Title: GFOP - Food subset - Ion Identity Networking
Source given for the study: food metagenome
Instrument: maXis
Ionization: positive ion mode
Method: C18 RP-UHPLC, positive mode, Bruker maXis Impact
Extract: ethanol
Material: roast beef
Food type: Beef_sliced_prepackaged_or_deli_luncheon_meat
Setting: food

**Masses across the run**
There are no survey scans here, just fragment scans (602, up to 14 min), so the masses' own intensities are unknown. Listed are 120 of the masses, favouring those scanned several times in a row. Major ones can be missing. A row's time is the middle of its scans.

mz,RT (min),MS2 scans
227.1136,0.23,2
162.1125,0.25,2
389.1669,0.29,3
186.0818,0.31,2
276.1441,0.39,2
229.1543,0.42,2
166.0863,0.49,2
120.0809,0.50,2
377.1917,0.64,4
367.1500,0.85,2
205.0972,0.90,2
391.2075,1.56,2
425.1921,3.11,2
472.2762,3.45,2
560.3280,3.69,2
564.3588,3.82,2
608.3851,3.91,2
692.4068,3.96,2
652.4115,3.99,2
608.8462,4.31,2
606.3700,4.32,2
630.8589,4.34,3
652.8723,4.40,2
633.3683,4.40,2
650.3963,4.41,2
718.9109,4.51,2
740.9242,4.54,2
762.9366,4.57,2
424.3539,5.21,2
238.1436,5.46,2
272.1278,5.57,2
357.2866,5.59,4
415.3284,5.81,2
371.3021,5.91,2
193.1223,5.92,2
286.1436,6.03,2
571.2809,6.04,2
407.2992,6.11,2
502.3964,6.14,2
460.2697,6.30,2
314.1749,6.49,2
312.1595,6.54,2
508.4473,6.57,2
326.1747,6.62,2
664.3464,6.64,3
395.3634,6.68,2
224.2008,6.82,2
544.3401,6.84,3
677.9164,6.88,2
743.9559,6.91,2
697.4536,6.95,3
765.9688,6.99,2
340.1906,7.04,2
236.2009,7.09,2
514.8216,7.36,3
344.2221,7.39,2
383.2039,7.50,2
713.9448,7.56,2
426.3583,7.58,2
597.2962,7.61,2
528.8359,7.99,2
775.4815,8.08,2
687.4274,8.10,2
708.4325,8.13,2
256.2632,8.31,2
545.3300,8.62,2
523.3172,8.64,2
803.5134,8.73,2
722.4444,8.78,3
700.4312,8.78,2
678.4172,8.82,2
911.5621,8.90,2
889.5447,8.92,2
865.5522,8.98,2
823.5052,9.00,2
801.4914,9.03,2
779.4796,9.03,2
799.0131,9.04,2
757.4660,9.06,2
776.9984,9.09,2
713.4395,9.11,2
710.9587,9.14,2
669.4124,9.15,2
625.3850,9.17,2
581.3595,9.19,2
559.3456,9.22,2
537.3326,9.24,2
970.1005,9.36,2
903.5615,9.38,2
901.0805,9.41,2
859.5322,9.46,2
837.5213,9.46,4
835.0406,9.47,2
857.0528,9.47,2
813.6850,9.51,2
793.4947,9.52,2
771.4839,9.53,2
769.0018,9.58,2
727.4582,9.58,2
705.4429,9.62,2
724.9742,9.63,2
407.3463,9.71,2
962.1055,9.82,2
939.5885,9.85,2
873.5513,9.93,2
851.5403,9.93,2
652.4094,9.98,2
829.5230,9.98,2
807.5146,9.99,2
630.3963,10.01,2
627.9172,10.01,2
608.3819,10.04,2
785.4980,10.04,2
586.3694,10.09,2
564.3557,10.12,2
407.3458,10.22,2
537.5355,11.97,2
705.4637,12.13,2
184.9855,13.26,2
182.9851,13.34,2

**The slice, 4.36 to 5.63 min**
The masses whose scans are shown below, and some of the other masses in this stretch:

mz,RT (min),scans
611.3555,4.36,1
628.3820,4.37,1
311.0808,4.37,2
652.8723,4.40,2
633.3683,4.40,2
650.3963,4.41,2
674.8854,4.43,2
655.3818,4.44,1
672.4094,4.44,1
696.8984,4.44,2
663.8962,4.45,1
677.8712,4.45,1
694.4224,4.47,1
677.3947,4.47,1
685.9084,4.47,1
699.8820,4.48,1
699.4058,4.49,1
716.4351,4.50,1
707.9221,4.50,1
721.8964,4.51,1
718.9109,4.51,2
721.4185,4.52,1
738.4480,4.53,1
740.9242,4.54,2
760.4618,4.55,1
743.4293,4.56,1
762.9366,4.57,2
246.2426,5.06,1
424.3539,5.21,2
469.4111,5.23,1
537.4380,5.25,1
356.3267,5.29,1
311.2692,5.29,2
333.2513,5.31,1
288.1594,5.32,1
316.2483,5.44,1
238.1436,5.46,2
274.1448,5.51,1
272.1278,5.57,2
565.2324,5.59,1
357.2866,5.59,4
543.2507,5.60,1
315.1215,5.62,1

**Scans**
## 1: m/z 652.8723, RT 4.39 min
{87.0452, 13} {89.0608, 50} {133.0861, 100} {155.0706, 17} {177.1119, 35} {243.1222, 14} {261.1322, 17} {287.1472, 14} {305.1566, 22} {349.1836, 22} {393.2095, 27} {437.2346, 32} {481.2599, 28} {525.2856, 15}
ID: Small ions: 155.0706 C8H11O3+. No confident formula. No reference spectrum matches.

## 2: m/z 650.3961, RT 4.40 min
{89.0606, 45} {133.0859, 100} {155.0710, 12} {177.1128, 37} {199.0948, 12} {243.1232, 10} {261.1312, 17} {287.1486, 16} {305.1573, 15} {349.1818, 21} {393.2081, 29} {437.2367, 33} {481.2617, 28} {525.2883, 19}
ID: Small ions: 155.0710 C8H11O3+. No confident formula. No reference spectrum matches.

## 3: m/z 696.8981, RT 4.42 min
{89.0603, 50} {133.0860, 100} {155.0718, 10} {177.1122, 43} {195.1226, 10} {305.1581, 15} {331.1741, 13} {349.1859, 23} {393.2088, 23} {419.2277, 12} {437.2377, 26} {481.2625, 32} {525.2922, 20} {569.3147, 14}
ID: Small ions: 89.0603 C4H9O2+. No confident formula. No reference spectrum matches.

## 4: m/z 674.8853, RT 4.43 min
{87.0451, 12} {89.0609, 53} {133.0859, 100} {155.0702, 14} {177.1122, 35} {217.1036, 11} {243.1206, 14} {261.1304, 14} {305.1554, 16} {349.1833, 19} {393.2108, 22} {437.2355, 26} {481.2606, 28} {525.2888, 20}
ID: Small ions: 155.0702 C8H11O3+. No confident formula. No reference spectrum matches.

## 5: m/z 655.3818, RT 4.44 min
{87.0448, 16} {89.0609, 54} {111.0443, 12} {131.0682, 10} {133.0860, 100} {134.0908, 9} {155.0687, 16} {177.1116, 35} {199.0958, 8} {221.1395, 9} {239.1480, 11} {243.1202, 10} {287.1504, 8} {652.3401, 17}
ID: Small ions: 111.0443 C6H7O2+, 87.0448 C4H7O2+. No confident formula. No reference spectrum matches.

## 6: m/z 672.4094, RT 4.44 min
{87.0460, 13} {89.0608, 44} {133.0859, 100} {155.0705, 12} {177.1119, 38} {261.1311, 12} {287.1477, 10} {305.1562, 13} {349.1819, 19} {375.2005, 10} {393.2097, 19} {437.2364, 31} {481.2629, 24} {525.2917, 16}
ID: Small ions: 155.0705 C8H11O3+. No confident formula. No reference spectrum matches.

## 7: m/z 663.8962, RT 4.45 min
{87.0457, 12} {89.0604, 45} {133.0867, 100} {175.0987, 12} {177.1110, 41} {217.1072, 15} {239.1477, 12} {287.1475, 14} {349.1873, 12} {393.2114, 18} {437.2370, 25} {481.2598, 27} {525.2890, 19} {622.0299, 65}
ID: Small ions: 89.0604 C4H9O2+. No confident formula. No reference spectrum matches.

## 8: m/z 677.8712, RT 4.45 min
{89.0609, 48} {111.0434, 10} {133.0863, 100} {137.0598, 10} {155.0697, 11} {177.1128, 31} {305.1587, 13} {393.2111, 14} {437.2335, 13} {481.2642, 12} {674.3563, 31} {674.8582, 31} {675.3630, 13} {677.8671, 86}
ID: No confident formula. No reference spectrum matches.

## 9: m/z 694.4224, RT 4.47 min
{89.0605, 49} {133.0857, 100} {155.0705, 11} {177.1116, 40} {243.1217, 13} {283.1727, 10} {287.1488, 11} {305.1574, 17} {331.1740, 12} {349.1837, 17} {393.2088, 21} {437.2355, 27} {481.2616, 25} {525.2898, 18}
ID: Small ions: 155.0705 C8H11O3+. No confident formula. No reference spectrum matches.

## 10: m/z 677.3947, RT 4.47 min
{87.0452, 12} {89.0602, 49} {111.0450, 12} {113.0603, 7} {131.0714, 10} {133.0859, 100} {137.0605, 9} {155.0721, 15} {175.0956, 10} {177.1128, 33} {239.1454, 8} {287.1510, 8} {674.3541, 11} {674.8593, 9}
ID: Small ions: 137.0605 C8H9O2+, 113.0603 C6H9O2+, 89.0602 C4H9O2+. No confident formula. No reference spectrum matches.

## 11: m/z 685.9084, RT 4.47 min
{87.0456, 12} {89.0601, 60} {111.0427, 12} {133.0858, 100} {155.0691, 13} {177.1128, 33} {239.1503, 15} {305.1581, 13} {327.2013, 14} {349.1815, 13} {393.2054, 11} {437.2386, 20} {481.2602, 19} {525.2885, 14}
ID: Small ions: 89.0601 C4H9O2+. No confident formula. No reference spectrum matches.

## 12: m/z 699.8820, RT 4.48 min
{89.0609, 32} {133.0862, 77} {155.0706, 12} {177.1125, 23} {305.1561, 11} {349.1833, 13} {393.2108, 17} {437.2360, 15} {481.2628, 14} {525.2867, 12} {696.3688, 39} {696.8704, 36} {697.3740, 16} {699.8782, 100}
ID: Small ions: 155.0706 C8H11O3+. No confident formula. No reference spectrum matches.

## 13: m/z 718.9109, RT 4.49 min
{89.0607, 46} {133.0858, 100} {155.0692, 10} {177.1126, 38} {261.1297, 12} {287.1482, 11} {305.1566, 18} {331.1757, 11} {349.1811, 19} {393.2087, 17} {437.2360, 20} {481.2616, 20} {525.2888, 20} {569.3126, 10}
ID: No confident formula. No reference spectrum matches.

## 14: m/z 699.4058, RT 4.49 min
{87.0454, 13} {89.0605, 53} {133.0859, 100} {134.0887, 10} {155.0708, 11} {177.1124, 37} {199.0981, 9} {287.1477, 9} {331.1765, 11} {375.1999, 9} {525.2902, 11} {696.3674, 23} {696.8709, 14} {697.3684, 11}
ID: Small ions: 155.0708 C8H11O3+. No confident formula. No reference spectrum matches.

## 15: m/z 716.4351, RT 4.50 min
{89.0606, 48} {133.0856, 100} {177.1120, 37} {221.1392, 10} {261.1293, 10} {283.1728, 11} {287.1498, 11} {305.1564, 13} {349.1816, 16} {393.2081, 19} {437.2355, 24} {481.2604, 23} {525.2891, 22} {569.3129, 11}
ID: No confident formula. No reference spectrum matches.

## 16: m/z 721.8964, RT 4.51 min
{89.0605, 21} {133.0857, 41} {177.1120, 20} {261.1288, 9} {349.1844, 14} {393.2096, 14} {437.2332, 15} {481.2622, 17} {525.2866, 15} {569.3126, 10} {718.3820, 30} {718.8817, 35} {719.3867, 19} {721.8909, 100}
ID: Small ions: 89.0605 C4H9O2+. No confident formula. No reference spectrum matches.

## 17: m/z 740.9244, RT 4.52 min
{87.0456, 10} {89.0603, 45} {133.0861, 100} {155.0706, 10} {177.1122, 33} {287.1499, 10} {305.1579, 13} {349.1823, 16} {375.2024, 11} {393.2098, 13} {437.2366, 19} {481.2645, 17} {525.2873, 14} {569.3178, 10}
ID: Small ions: 155.0706 C8H11O3+, 89.0603 C4H9O2+. No confident formula. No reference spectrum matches.

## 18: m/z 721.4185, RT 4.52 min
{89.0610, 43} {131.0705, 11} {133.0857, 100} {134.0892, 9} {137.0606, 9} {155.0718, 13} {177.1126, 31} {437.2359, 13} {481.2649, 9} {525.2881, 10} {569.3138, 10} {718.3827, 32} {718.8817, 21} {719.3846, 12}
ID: Small ions: 131.0705 C6H11O3+. No confident formula. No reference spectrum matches.

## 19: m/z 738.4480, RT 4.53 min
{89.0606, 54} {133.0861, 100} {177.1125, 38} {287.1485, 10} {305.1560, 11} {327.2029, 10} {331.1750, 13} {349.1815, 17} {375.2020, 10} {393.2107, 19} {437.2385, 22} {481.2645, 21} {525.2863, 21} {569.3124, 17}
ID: No confident formula. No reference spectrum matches.

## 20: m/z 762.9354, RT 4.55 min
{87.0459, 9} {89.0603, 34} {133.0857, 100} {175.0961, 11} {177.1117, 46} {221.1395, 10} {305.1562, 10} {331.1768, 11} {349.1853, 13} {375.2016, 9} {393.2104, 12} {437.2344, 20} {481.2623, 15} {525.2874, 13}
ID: Small ions: 89.0603 C4H9O2+. No confident formula. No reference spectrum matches.

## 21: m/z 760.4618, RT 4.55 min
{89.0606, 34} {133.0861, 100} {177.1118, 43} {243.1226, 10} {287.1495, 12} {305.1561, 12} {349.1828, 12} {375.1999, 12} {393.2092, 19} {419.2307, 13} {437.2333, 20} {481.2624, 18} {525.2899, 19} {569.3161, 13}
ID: No confident formula. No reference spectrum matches.

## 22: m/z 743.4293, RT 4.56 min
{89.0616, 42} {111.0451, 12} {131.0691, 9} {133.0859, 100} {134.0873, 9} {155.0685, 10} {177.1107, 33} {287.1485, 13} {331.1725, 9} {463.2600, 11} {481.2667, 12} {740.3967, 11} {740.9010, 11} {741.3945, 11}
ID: No confident formula. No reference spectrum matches.

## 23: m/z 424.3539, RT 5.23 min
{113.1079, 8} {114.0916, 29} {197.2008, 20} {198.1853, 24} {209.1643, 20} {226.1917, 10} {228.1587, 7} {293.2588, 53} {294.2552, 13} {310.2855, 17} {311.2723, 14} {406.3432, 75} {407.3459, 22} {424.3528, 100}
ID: Ion formula C24H46N3O3+; adduct and structure open. Estimated probability 1.00.
Assigned peaks: 113.1079 = C6H13N2+; 114.0916 = C6H12NO+; 197.2008 = C12H25N2+; 198.1853 = C12H24NO+; 209.1643 = C12H21N2O+; 226.1917 = C12H24N3O+; 293.2588 = C18H33N2O+; 294.2552 = C17H32N3O+; 310.2855 = C18H36N3O+; 406.3432 = C24H44N3O2+ (loss of H2O); 424.3528 = C24H46N3O3+ (precursor)

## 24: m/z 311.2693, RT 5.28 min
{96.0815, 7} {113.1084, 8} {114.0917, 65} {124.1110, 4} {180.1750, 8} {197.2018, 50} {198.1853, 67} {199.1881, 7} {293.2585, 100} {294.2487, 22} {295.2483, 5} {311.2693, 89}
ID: Ion formula C18H35N2O2+; adduct and structure open. Estimated probability 0.97.
Assigned peaks: 96.0815 = C6H10N+; 113.1084 = C6H13N2+; 114.0917 = C6H12NO+; 180.1750 = C12H22N+; 197.2018 = C12H25N2+; 198.1853 = C12H24NO+; 293.2585 = C18H33N2O+ (loss of H2O); 311.2693 = C18H35N2O2+ (precursor)

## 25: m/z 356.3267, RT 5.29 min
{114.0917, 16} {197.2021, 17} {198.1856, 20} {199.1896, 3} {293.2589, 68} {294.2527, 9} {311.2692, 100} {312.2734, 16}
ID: Mass differences fit C2H7N to 311.2692. Ranked ion formulas (unconfirmed): C20H42N3O2+, score 0.55. If right, neutral C20H41N3O2, [M+H]+. Assuming C20H42N3O2+: assigned ions: 311.2692 C18H35N2O2+, 293.2589 C18H33N2O+, 198.1856 C12H24NO+, 197.2021 C12H25N2+, 114.0917 C6H12NO+. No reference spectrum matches.

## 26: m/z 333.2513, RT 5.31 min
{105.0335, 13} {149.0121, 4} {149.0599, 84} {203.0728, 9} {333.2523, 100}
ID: Ion formula C18H34N2NaO2+; adduct and structure open. This ion alone may not settle the call. Estimated probability 0.95.
Assigned peaks: 105.0335 = C7H5O+; 149.0599 = C9H9O2+; 333.2523 = C18H34N2NaO2+ (precursor)

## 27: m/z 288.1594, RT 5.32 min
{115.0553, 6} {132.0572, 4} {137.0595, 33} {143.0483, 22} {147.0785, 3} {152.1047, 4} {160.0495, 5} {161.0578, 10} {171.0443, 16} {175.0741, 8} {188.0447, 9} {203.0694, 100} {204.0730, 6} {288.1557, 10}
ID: Tentative composition C17H22NO3+. This ion alone may not settle the call.

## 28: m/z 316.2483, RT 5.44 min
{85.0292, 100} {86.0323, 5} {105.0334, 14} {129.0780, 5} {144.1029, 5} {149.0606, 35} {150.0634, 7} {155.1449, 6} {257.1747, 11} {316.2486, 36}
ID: Lipid: CAR 10:0 (C17H33NO4, [M+H]+).
Assigned peaks: 85.0292 = C4H5O2+; 105.0334 = C7H5O+; 144.1029 = C7H14NO2+; 149.0606 = C9H9O2+; 257.1747 = C14H25O4+ (loss of C3H9N); 316.2486 = C17H34NO4+ (precursor)

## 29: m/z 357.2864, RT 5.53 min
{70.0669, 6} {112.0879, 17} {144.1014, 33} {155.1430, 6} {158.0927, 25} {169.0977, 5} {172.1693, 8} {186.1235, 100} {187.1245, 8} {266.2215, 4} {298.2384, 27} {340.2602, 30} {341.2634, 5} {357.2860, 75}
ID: [M+H]+ of C18H36N4O3, probably CCCCCCCCCC(=O)NC(CCCN=C(N)N)C(=O)OCC. Estimated probability 0.78. Class: Carboxylic acids and derivatives.
Possible structures for C18H36N4O3 [M+H]+ (probability): CCCCCCCCCC(=O)NC(CCCN=C(N)N)C(=O)OCC, p=0.78; other, p=0.22
Assigned peaks: 112.0879 = C5H10N3+; 144.1014 = C7H14NO2+; 155.1430 = C10H19O+ (*C(=O)CCCCCCCCC); 158.0927 = C6H12N3O2+; 169.0977 = C8H13N2O2+; 172.1693 = C10H22NO+ (*NC(=O)CCCCCCCCC); 186.1235 = C8H16N3O2+ (*C(CCCN=C(N)N)C(=O)OCC); 298.2384 = C17H32NO3+ (*CCCC(NC(=O)CCCCCCCCC)C(=O)OCC); 340.2602 = C18H34N3O3+ (loss of NH3); 357.2860 = C18H37N4O3+ (precursor)

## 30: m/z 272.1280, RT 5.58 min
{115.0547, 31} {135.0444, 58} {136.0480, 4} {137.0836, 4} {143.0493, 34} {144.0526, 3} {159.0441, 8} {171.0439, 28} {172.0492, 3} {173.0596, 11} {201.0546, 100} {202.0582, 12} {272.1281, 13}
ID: Neutral formula C16H17NO3 ([M+H]+); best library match Piperyline, SMILES O=C(C=CC=Cc1ccc2c(c1)OCO2)N1CCCC1. Belongs to Organoheterocyclic compounds / Benzodioxoles.
Assigned peaks: 115.0547 = C9H7+; 135.0444 = C8H7O2+; 143.0493 = C10H7O+; 159.0441 = C10H7O2+; 171.0439 = C11H7O2+; 173.0596 = C11H9O2+ (*C=CC=Cc1ccc2c(c1)OCO2); 201.0546 = C12H9O3+ (*C(=O)C=CC=Cc1ccc2c(c1)OCO2); 272.1281 = C16H18NO3+ (precursor)

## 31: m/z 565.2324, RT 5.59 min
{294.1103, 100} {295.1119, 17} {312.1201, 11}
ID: Comes out with scan 30, and together they fit one molecule, C16H17NO3, as [M+H]+ there and [2M+Na]+ here. So this ion is probably C32H34N2NaO6+.
Assigned peaks: 294.1103 = C16H17NNaO3+; 312.1201 = C16H19NNaO4+

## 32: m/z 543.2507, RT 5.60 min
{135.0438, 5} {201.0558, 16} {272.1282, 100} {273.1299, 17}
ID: Ion formula C32H35N2O6+; adduct and structure open. Estimated probability 1.00.
Assigned peaks: 135.0438 = C8H7O2+; 201.0558 = C12H9O3+; 272.1282 = C16H18NO3+

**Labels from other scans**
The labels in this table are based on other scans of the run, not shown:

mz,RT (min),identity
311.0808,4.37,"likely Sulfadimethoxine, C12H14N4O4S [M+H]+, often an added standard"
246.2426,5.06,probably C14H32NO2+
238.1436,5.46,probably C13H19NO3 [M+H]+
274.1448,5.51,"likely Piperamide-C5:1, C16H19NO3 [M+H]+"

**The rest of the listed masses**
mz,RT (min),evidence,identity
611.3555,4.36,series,"likely a PEG-type polymer or detergent, in a series 44.026 Da apart in neutral mass"
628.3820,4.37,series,"likely a PEG-type polymer or detergent, in a series 44.026 Da apart in neutral mass"
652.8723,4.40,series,"likely a PEG-type polymer or detergent, in a series 44.026 Da apart in neutral mass"
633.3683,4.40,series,"likely a PEG-type polymer or detergent, in a series 44.026 Da apart in neutral mass"
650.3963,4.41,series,"likely a PEG-type polymer or detergent, in a series 44.026 Da apart in neutral mass"
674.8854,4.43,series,"likely a PEG-type polymer or detergent, in a series 44.026 Da apart in neutral mass"
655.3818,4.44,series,"likely a PEG-type polymer or detergent, in a series 44.026 Da apart in neutral mass"
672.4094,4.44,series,"likely a PEG-type polymer or detergent, in a series 44.026 Da apart in neutral mass"
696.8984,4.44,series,"likely a PEG-type polymer or detergent, in a series 44.026 Da apart in neutral mass"
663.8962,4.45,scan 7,unknown
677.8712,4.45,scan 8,unknown
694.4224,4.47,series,"likely a PEG-type polymer or detergent, in a series 44.026 Da apart in neutral mass"
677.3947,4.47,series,"likely a PEG-type polymer or detergent, in a series 44.026 Da apart in neutral mass"
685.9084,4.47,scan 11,unknown
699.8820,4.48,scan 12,unknown
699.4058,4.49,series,"likely a PEG-type polymer or detergent, in a series 44.026 Da apart in neutral mass"
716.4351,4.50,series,"likely a PEG-type polymer or detergent, in a series 44.026 Da apart in neutral mass"
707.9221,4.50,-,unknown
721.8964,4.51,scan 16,unknown
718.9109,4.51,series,"likely a PEG-type polymer or detergent, in a series 44.026 Da apart in neutral mass"
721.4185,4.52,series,"likely a PEG-type polymer or detergent, in a series 44.026 Da apart in neutral mass"
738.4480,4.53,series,"likely a PEG-type polymer or detergent, in a series 44.026 Da apart in neutral mass"
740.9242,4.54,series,"likely a PEG-type polymer or detergent, in a series 44.026 Da apart in neutral mass"
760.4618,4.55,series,"likely a PEG-type polymer or detergent, in a series 44.026 Da apart in neutral mass"
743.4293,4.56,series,"likely a PEG-type polymer or detergent, in a series 44.026 Da apart in neutral mass"
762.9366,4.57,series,"likely a PEG-type polymer or detergent, in a series 44.026 Da apart in neutral mass"
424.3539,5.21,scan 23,C24H46N3O3+
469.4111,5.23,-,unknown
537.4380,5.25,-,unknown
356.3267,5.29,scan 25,unknown
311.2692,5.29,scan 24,C18H35N2O2+
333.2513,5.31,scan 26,probably C18H34N2NaO2+
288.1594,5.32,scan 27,tentatively C17H22NO3+
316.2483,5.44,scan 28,"CAR 10:0, C17H33NO4 [M+H]+"
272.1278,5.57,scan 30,"putatively Piperyline, C16H17NO3 [M+H]+"
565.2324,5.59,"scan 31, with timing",probably [2M+Na]+ of the molecule that gives 272.1278 (putatively Piperyline)
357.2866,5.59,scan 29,"likely CCCCCCCCCC(=O)NC(CCCN=C(N)N)C(=O)OCC, C18H36N4O3 [M+H]+"
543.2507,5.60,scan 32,C32H35N2O6+
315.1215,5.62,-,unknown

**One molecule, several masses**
- At 5.57 min, 2 masses probably come from one molecule, putatively Piperyline (C16H17NO3): 272.1278 [M+H]+ and 565.2324 [2M+Na]+.